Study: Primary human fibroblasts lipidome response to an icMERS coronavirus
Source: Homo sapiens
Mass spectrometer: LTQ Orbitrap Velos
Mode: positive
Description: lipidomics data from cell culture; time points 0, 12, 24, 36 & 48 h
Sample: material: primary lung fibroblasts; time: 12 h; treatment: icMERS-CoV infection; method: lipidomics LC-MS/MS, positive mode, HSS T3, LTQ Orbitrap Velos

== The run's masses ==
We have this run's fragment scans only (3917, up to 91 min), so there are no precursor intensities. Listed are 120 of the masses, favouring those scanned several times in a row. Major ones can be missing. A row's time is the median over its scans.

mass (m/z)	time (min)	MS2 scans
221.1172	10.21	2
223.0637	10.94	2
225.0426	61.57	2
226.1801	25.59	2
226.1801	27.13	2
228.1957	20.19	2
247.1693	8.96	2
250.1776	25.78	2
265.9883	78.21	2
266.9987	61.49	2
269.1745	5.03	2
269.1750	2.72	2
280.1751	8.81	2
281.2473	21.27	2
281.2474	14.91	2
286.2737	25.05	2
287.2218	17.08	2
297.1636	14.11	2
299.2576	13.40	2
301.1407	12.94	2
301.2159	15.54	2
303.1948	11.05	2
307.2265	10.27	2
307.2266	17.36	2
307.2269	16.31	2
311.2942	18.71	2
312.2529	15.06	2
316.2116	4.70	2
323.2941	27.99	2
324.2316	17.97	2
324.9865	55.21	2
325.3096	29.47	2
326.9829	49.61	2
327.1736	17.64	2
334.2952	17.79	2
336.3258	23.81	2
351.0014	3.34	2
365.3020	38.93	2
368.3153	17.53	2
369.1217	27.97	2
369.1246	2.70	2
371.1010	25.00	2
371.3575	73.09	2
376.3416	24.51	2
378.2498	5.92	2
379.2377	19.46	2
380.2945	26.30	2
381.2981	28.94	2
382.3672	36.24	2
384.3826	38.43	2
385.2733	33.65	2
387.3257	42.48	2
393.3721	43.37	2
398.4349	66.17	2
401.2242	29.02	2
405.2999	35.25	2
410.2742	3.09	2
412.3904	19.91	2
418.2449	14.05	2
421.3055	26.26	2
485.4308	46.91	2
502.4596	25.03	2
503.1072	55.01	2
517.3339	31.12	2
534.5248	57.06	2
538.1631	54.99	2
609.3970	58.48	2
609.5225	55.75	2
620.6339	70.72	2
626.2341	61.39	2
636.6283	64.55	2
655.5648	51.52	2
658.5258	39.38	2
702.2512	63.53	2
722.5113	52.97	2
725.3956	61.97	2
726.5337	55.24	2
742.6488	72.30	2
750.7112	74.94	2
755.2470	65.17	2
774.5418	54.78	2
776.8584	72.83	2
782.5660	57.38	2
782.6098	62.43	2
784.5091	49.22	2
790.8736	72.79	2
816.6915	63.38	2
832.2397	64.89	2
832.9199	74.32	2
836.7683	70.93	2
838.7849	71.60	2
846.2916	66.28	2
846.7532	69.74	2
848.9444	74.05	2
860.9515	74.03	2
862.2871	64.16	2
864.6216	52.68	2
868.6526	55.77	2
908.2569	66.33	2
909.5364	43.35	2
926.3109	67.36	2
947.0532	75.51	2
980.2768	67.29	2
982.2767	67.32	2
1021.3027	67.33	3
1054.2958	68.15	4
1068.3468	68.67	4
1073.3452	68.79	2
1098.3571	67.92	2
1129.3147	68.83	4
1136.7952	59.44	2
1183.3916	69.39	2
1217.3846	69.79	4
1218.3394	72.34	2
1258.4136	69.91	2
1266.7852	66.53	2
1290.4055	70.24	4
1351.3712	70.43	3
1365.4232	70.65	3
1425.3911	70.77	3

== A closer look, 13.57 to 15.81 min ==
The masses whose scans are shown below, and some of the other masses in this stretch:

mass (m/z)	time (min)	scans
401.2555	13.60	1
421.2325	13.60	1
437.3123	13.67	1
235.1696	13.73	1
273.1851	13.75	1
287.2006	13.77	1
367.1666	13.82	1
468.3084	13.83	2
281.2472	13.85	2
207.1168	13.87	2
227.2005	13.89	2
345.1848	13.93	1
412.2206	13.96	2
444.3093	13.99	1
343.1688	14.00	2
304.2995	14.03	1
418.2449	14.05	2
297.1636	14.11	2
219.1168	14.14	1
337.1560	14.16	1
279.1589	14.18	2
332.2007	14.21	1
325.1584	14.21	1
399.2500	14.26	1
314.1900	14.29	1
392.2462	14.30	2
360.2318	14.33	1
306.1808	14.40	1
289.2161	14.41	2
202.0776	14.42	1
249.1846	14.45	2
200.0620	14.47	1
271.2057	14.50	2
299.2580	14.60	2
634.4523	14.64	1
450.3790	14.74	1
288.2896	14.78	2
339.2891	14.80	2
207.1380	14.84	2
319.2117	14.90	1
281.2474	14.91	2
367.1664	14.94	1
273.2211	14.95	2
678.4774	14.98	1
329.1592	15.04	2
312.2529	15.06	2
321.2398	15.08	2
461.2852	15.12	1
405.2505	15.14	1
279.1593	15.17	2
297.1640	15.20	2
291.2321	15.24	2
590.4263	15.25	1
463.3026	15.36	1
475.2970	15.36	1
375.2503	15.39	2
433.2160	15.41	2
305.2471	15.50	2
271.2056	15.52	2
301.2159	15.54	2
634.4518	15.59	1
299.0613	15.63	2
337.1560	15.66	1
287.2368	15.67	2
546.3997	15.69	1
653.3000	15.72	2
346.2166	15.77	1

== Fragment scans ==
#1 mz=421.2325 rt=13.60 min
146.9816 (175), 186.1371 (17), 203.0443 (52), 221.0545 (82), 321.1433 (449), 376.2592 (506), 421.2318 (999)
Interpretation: Composition C18H39NaO7P+; not identified further. Estimated probability 1.00. Likely class: Organic phosphoric acids and derivatives.
Peak assignments:
- 146.9816 = C2H5NaO4P+
- 203.0443 = C6H13NaO4P+
- 221.0545 = C6H15NaO5P+
- 321.1433 = C12H27NaO6P+
- 421.2318 = precursor

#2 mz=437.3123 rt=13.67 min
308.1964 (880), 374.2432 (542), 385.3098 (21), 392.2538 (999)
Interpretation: Ion formula probably C23H41N4O4+. Estimated probability 0.54.
Peak assignments:
- 308.1964 = C16H26N3O3+
- 374.2432 = C21H32N3O3+
- 392.2538 = C21H34N3O4+

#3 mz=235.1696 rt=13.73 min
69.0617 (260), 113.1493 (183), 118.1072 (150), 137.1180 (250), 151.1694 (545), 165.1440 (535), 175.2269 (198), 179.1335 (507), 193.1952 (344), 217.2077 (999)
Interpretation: Ion formula probably C15H23O2+. This scan alone may not settle the call. Much of the strong signal is not assigned to this ion.

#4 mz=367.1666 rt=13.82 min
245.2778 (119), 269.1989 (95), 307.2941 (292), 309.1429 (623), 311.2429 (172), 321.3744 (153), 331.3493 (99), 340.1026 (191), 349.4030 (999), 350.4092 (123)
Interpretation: Ion formula probably C24H24NaO2+. This ion alone may not settle the call. Much of the strong signal is not assigned to this ion.

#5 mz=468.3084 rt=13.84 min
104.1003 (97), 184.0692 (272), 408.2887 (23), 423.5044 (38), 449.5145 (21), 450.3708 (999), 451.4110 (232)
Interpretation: Ion formula probably C22H47NO7P+. Much of the strong signal is not assigned to this ion.

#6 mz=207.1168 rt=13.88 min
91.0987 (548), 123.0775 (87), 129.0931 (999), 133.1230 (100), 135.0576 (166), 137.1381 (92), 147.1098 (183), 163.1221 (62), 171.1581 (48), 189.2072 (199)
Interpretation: Composition C16H15+; not identified further. This scan alone may not settle the call. Much of the strong signal is not assigned to this ion.

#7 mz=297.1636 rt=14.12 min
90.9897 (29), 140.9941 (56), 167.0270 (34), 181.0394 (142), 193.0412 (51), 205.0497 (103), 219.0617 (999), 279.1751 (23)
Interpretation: Composition C23H21+; not identified further. This scan alone may not settle the call. Much of the strong signal is not assigned to this ion.

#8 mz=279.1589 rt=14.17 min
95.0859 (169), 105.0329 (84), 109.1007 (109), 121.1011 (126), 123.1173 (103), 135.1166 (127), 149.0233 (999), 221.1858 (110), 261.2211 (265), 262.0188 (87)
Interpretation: C16H23O4+; most likely C16H22O4 as [M+H]+. No structure assigned. Estimated probability 0.90. Likely class: Benzene and substituted derivatives.
Peak assignments:
- 95.0859 = C7H11+
- 105.0329 = C7H5O+
- 109.1007 = C8H13+
- 121.1011 = C9H13+
- 123.1173 = C9H15+
- 135.1166 = C10H15+
- 149.0233 = C8H5O3+

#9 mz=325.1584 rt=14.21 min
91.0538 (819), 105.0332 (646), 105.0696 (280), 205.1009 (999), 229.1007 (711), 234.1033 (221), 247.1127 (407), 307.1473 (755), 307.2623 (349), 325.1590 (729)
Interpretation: Ion formula probably C24H21O+. Estimated probability 0.78.
Peak assignments:
- 91.0538 = C7H7+
- 105.0332 = C7H5O+
- 105.0696 = C8H9+
- 205.1009 = C16H13+
- 229.1007 = C18H13+
- 234.1033 = C17H14O+•
- 307.1473 = C24H19+
- 325.1590 = precursor

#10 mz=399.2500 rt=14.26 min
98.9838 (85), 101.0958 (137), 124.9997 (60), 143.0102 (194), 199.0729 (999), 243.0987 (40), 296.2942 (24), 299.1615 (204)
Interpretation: Putatively Tri(butoxyethyl)phosphate (C18H39O7P, [M+H]+): CCCCOCCOP(=O)(OCCOCCCC)OCCOCCCC. Belongs to Organic acids and derivatives / Organic phosphoric acids and derivatives.
Peak assignments:
- 98.9838 = H4O4P+
- 101.0958 = C6H13O+
- 124.9997 = C2H6O4P+
- 143.0102 = C2H8O5P+
- 199.0729 = C6H16O5P+
- 243.0987 = C8H20O6P+
- 299.1615 = C12H28O6P+

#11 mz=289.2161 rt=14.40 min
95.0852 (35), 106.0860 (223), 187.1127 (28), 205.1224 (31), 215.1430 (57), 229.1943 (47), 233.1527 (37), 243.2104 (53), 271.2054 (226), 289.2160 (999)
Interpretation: Composition C19H29O2+; not identified further. Estimated probability 1.00.
Peak assignments:
- 95.0852 = C7H11+
- 205.1224 = C13H17O2+
- 215.1430 = C15H19O+
- 229.1943 = C17H25+
- 233.1527 = C15H21O2+
- 243.2104 = C18H27+
- 271.2054 = C19H27O+
- 289.2160 = precursor

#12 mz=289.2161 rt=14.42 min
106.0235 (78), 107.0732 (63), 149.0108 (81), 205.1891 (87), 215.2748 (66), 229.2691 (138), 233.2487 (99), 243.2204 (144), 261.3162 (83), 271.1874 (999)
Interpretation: Composition C19H29O2+; not identified further. This scan alone may not settle the call. Much of the strong signal is not assigned to this ion.

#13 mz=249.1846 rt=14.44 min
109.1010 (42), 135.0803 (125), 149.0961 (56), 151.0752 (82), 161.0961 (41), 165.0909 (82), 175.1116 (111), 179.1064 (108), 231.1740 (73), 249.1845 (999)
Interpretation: C16H25O2+; most likely C16H24O2 as [M+H]+. No structure assigned. Estimated probability 0.96.
Peak assignments:
- 109.1010 = C8H13+
- 135.0803 = C9H11O+
- 149.0961 = C10H13O+
- 151.0752 = C9H11O2+
- 161.0961 = C11H13O+
- 165.0909 = C10H13O2+
- 175.1116 = C12H15O+
- 179.1064 = C11H15O2+
- 231.1740 = C16H23O+
- 249.1845 = precursor

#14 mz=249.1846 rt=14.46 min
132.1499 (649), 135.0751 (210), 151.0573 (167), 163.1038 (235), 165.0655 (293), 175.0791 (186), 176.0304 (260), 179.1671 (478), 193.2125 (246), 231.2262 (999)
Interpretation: Composition C16H25O2+; not identified further. This scan alone may not settle the call. Much of the strong signal is not assigned to this ion.

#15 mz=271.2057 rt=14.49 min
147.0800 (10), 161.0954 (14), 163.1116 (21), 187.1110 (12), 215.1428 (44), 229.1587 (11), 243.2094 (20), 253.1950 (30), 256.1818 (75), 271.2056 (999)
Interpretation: Composition C19H27O+; not identified further. Estimated probability 1.00.
Peak assignments:
- 147.0800 = C10H11O+
- 161.0954 = C11H13O+
- 163.1116 = C11H15O+
- 187.1110 = C13H15O+
- 215.1428 = C15H19O+
- 229.1587 = C16H21O+
- 243.2094 = C18H27+
- 253.1950 = C19H25+
- 256.1818 = C18H24O+•
- 271.2056 = precursor

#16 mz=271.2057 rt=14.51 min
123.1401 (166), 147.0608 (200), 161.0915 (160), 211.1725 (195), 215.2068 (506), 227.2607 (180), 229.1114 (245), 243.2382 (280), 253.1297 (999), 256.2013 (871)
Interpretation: Composition C19H27O+; not identified further. This scan alone may not settle the call. Much of the strong signal is not assigned to this ion.

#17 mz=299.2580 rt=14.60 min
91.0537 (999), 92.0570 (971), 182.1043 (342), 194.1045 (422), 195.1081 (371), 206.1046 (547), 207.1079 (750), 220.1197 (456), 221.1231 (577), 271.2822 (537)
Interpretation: Ion formula probably C18H35O3+. This scan alone may not settle the call. Much of the strong signal is not assigned to this ion.

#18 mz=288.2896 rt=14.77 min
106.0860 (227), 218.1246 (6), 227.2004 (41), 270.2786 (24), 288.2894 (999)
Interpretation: Composition C17H38NO2+; not identified further. Estimated probability 1.00.
Peak assignments:
- 106.0860 = C4H12NO2+
- 270.2786 = C17H36NO+
- 288.2894 = precursor

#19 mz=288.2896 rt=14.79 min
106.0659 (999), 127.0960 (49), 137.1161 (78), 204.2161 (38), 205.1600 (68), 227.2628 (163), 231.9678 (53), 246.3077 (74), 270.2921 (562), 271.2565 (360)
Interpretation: Ion formula probably C17H38NO2+.

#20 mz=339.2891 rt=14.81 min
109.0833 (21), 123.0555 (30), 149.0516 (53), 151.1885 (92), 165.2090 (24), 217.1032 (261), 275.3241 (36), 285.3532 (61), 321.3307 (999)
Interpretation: Composition C21H39O3+; not identified further. This scan alone may not settle the call. Much of the strong signal is not assigned to this ion.

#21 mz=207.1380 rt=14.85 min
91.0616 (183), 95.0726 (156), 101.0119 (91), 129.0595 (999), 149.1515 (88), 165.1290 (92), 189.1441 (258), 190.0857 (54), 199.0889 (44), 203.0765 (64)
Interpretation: Composition C13H19O2+; not identified further. This scan alone may not settle the call. Much of the strong signal is not assigned to this ion.

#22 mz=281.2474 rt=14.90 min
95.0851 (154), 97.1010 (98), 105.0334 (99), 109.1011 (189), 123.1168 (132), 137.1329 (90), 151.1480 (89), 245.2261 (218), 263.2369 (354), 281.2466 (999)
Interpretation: Composition C18H33O2+; not identified further. Estimated probability 1.00.
Peak assignments:
- 95.0851 = C7H11+
- 97.1010 = C7H13+
- 109.1011 = C8H13+
- 123.1168 = C9H15+
- 137.1329 = C10H17+
- 151.1480 = C11H19+
- 245.2261 = C18H29+
- 263.2369 = C18H31O+
- 281.2466 = precursor

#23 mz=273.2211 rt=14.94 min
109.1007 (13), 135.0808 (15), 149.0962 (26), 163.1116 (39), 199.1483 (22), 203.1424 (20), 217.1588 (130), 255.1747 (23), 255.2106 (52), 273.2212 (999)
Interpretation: Composition C19H29O+; not identified further. Estimated probability 1.00.
Peak assignments:
- 109.1007 = C8H13+
- 135.0808 = C9H11O+
- 149.0962 = C10H13O+
- 163.1116 = C11H15O+
- 199.1483 = C15H19+
- 203.1424 = C14H19O+
- 217.1588 = C15H21O+
- 255.2106 = C19H27+
- 273.2212 = precursor

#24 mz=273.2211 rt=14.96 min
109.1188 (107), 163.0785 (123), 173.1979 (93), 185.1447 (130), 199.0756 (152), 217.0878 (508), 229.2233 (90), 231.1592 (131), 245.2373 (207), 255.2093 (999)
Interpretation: Ion formula probably C19H29O+. Much of the strong signal is not assigned to this ion.

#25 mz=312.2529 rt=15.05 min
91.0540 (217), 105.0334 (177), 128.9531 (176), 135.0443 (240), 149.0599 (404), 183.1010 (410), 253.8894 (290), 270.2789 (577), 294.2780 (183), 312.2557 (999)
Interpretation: Low-mass fragments fit 91.0540 C7H7+. Often a marker: 91.0540 (benzyl or tropylium); isomers are possible. Formula: undetermined. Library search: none.

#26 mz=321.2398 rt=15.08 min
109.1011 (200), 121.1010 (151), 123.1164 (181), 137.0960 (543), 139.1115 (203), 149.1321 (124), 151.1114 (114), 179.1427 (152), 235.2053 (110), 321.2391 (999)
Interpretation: Ion formula probably C18H34NaO3+. This ion alone may not settle the call. Estimated probability 0.69.
Peak assignments:
- 109.1011 = C8H13+
- 121.1010 = C9H13+
- 123.1164 = C9H15+
- 137.0960 = C9H13O+
- 139.1115 = C9H15O+
- 149.1321 = C11H17+
- 151.1114 = C10H15O+
- 179.1427 = C12H19O+
- 235.2053 = C16H27O+
- 321.2391 = precursor

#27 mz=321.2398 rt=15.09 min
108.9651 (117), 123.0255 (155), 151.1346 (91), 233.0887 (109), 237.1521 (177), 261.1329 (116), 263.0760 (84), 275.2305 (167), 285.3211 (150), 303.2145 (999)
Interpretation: Ion formula probably C18H34NaO3+. This ion alone may not settle the call. Much of the strong signal is not assigned to this ion.

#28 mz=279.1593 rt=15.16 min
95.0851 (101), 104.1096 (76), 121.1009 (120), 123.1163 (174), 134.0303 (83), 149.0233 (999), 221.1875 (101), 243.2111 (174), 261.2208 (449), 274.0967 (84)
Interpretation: Composition C16H23O4+; not identified further. This scan alone may not settle the call. Estimated probability 0.97.
Peak assignments:
- 95.0851 = C7H11+
- 121.1009 = C9H13+
- 123.1163 = C9H15+
- 149.0233 = C8H5O3+

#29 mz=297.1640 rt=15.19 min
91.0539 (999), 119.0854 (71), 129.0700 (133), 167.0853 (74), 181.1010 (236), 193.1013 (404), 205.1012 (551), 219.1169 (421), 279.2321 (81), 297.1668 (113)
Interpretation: Composition C23H21+; not identified further. Estimated probability 0.94.
Peak assignments:
- 91.0539 = C7H7+
- 119.0854 = C9H11+
- 129.0700 = C10H9+
- 167.0853 = C13H11+
- 181.1010 = C14H13+
- 193.1013 = C15H13+
- 205.1012 = C16H13+
- 219.1169 = C17H15+
- 297.1668 = precursor

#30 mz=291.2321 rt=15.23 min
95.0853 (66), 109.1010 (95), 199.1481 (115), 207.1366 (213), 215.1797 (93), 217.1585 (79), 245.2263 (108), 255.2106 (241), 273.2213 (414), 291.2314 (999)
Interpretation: C19H31O2+; most likely C19H30O2 as [M+H]+. No structure assigned. Estimated probability 0.80.
Peak assignments:
- 95.0853 = C7H11+
- 109.1010 = C8H13+
- 215.1797 = C16H23+
- 217.1585 = C15H21O+
- 245.2263 = C18H29+
- 255.2106 = C19H27+
- 273.2213 = C19H29O+
- 291.2314 = precursor

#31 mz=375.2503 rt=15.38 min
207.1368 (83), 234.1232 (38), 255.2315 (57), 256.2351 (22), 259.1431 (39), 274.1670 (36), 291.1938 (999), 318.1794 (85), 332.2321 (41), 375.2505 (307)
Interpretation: Formula: undetermined. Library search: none.

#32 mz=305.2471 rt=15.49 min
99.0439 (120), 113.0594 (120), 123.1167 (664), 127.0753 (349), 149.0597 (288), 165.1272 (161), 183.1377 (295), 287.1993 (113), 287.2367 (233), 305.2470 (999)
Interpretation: Composition C20H33O2+; not identified further. Estimated probability 1.00.
Peak assignments:
- 99.0439 = C5H7O2+
- 113.0594 = C6H9O2+
- 123.1167 = C9H15+
- 127.0753 = C7H11O2+
- 149.0597 = C9H9O2+
- 165.1272 = C11H17O+
- 183.1377 = C11H19O2+
- 287.2367 = C20H31O+
- 305.2470 = precursor

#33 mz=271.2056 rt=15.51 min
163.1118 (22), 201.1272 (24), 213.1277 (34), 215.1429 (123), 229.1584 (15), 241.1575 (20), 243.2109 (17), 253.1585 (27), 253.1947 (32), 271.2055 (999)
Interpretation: Composition C19H27O+; not identified further. Estimated probability 1.00.
Peak assignments:
- 163.1118 = C11H15O+
- 201.1272 = C14H17O+
- 213.1277 = C15H17O+
- 215.1429 = C15H19O+
- 229.1584 = C16H21O+
- 241.1575 = C17H21O+
- 243.2109 = C18H27+
- 253.1947 = C19H25+
- 271.2055 = precursor

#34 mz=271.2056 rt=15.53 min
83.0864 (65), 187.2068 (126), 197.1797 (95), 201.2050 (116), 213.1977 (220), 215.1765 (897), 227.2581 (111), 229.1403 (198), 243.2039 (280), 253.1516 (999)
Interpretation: Composition C19H27O+; not identified further. This scan alone may not settle the call. Much of the strong signal is not assigned to this ion.

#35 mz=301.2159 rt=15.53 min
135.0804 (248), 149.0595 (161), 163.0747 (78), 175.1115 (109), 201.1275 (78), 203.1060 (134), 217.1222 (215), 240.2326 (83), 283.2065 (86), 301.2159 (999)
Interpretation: Composition C20H29O2+; not identified further. Estimated probability 0.99.
Peak assignments:
- 135.0804 = C9H11O+
- 149.0595 = C9H9O2+
- 163.0747 = C10H11O2+
- 175.1115 = C12H15O+
- 201.1275 = C14H17O+
- 203.1060 = C13H15O2+
- 217.1222 = C14H17O2+
- 283.2065 = C20H27O+
- 301.2159 = precursor

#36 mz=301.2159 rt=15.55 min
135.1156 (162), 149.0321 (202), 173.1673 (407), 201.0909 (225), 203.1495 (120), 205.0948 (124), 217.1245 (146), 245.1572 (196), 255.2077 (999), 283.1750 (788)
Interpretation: Ion formula probably C20H29O2+. Much of the strong signal is not assigned to this ion.

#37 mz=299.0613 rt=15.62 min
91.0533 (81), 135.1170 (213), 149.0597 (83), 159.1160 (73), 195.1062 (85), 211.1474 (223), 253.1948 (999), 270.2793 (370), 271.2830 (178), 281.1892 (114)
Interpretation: Formula: undetermined. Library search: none.

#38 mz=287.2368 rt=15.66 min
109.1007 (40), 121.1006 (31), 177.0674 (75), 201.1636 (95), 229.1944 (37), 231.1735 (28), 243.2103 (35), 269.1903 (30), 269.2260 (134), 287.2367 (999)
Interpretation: Composition C20H31O+; not identified further. Estimated probability 1.00.
Peak assignments:
- 109.1007 = C8H13+
- 121.1006 = C9H13+
- 201.1636 = C15H21+
- 229.1944 = C17H25+
- 231.1735 = C16H23O+
- 243.2103 = C18H27+
- 269.2260 = C20H29+
- 287.2367 = precursor

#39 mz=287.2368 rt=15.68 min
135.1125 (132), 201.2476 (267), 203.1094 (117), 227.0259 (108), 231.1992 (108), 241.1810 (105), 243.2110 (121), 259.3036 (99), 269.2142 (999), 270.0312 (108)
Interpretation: Composition C20H31O+; not identified further. This scan alone may not settle the call. Much of the strong signal is not assigned to this ion.

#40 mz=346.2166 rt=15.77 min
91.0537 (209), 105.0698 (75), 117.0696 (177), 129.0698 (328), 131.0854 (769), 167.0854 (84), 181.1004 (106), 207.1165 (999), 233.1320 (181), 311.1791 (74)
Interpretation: Ion formula probably C24H28NO+. Estimated probability 0.82.
Peak assignments:
- 91.0537 = C7H7+
- 105.0698 = C8H9+
- 117.0696 = C9H9+
- 129.0698 = C10H9+
- 131.0854 = C10H11+
- 167.0854 = C13H11+
- 181.1004 = C14H13+
- 207.1165 = C16H15+
- 233.1320 = C18H17+
- 311.1791 = C24H23+

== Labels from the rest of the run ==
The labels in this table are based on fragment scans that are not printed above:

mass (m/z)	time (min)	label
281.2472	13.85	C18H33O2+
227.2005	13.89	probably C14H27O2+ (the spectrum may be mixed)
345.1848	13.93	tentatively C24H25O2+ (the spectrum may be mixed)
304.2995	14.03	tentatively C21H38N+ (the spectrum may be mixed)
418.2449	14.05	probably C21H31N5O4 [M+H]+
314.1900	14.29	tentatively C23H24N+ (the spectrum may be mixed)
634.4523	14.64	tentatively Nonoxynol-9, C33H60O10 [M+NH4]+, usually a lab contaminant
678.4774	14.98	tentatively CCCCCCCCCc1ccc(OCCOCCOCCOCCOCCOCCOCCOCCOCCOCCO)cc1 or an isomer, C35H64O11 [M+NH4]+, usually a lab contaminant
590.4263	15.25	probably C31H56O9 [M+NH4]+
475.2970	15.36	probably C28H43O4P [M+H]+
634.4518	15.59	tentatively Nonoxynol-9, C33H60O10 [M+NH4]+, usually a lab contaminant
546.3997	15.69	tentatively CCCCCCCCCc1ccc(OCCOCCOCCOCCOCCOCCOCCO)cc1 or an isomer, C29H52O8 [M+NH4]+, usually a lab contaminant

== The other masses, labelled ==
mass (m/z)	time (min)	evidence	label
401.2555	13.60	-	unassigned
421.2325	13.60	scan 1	C18H39NaO7P+
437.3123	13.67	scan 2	tentatively C23H41N4O4+
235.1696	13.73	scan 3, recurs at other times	tentatively C15H23O2+ (the spectrum may be mixed) (perhaps background, or a peak's tail)
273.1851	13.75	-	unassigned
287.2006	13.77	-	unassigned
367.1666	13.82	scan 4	tentatively C24H24NaO2+ (the spectrum may be mixed)
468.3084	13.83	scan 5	tentatively C22H47NO7P+ (the spectrum may be mixed)
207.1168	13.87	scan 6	probably C16H15+ (the spectrum may be mixed)
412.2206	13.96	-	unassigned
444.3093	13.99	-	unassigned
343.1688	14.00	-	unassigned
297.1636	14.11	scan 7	probably C23H21+ (the spectrum may be mixed)
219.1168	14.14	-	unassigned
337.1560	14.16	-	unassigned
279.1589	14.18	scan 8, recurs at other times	probably C16H22O4 [M+H]+ (perhaps background, or a peak's tail)
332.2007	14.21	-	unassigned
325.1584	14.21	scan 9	tentatively C24H21O+
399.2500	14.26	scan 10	putatively Tri(butoxyethyl)phosphate, C18H39O7P [M+H]+, usually a lab contaminant
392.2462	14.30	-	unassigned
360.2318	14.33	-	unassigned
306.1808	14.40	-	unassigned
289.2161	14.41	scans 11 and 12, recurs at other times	C19H29O2+ (perhaps background, or a peak's tail)
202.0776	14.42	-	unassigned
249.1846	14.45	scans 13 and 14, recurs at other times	probably C16H24O2 [M+H]+ (perhaps background, or a peak's tail)
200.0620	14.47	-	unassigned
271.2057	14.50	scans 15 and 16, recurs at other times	C19H27O+ (perhaps background, or a peak's tail)
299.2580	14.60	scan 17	tentatively C18H35O3+ (the spectrum may be mixed)
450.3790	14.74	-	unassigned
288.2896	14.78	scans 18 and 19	C17H38NO2+
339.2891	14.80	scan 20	probably C21H39O3+ (the spectrum may be mixed)
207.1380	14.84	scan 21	probably C13H19O2+ (the spectrum may be mixed)
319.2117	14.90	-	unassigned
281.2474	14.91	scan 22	C18H33O2+
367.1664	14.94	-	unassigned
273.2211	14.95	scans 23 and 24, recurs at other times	C19H29O+ (perhaps background, or a peak's tail)
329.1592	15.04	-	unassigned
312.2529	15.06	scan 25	unassigned
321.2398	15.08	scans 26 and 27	tentatively C18H34NaO3+
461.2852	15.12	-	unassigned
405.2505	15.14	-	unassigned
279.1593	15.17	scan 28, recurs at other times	probably C16H23O4+ (perhaps background, or a peak's tail)
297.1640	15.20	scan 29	C23H21+
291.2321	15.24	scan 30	probably C19H30O2 [M+H]+
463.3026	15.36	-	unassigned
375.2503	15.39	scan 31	unassigned
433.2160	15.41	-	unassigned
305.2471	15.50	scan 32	C20H33O2+
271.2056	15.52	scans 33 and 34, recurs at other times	C19H27O+ (perhaps background, or a peak's tail)
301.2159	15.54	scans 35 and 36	C20H29O2+
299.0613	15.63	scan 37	unassigned
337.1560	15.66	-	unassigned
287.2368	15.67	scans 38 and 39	C20H31O+
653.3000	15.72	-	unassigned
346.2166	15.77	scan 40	tentatively C24H28NO+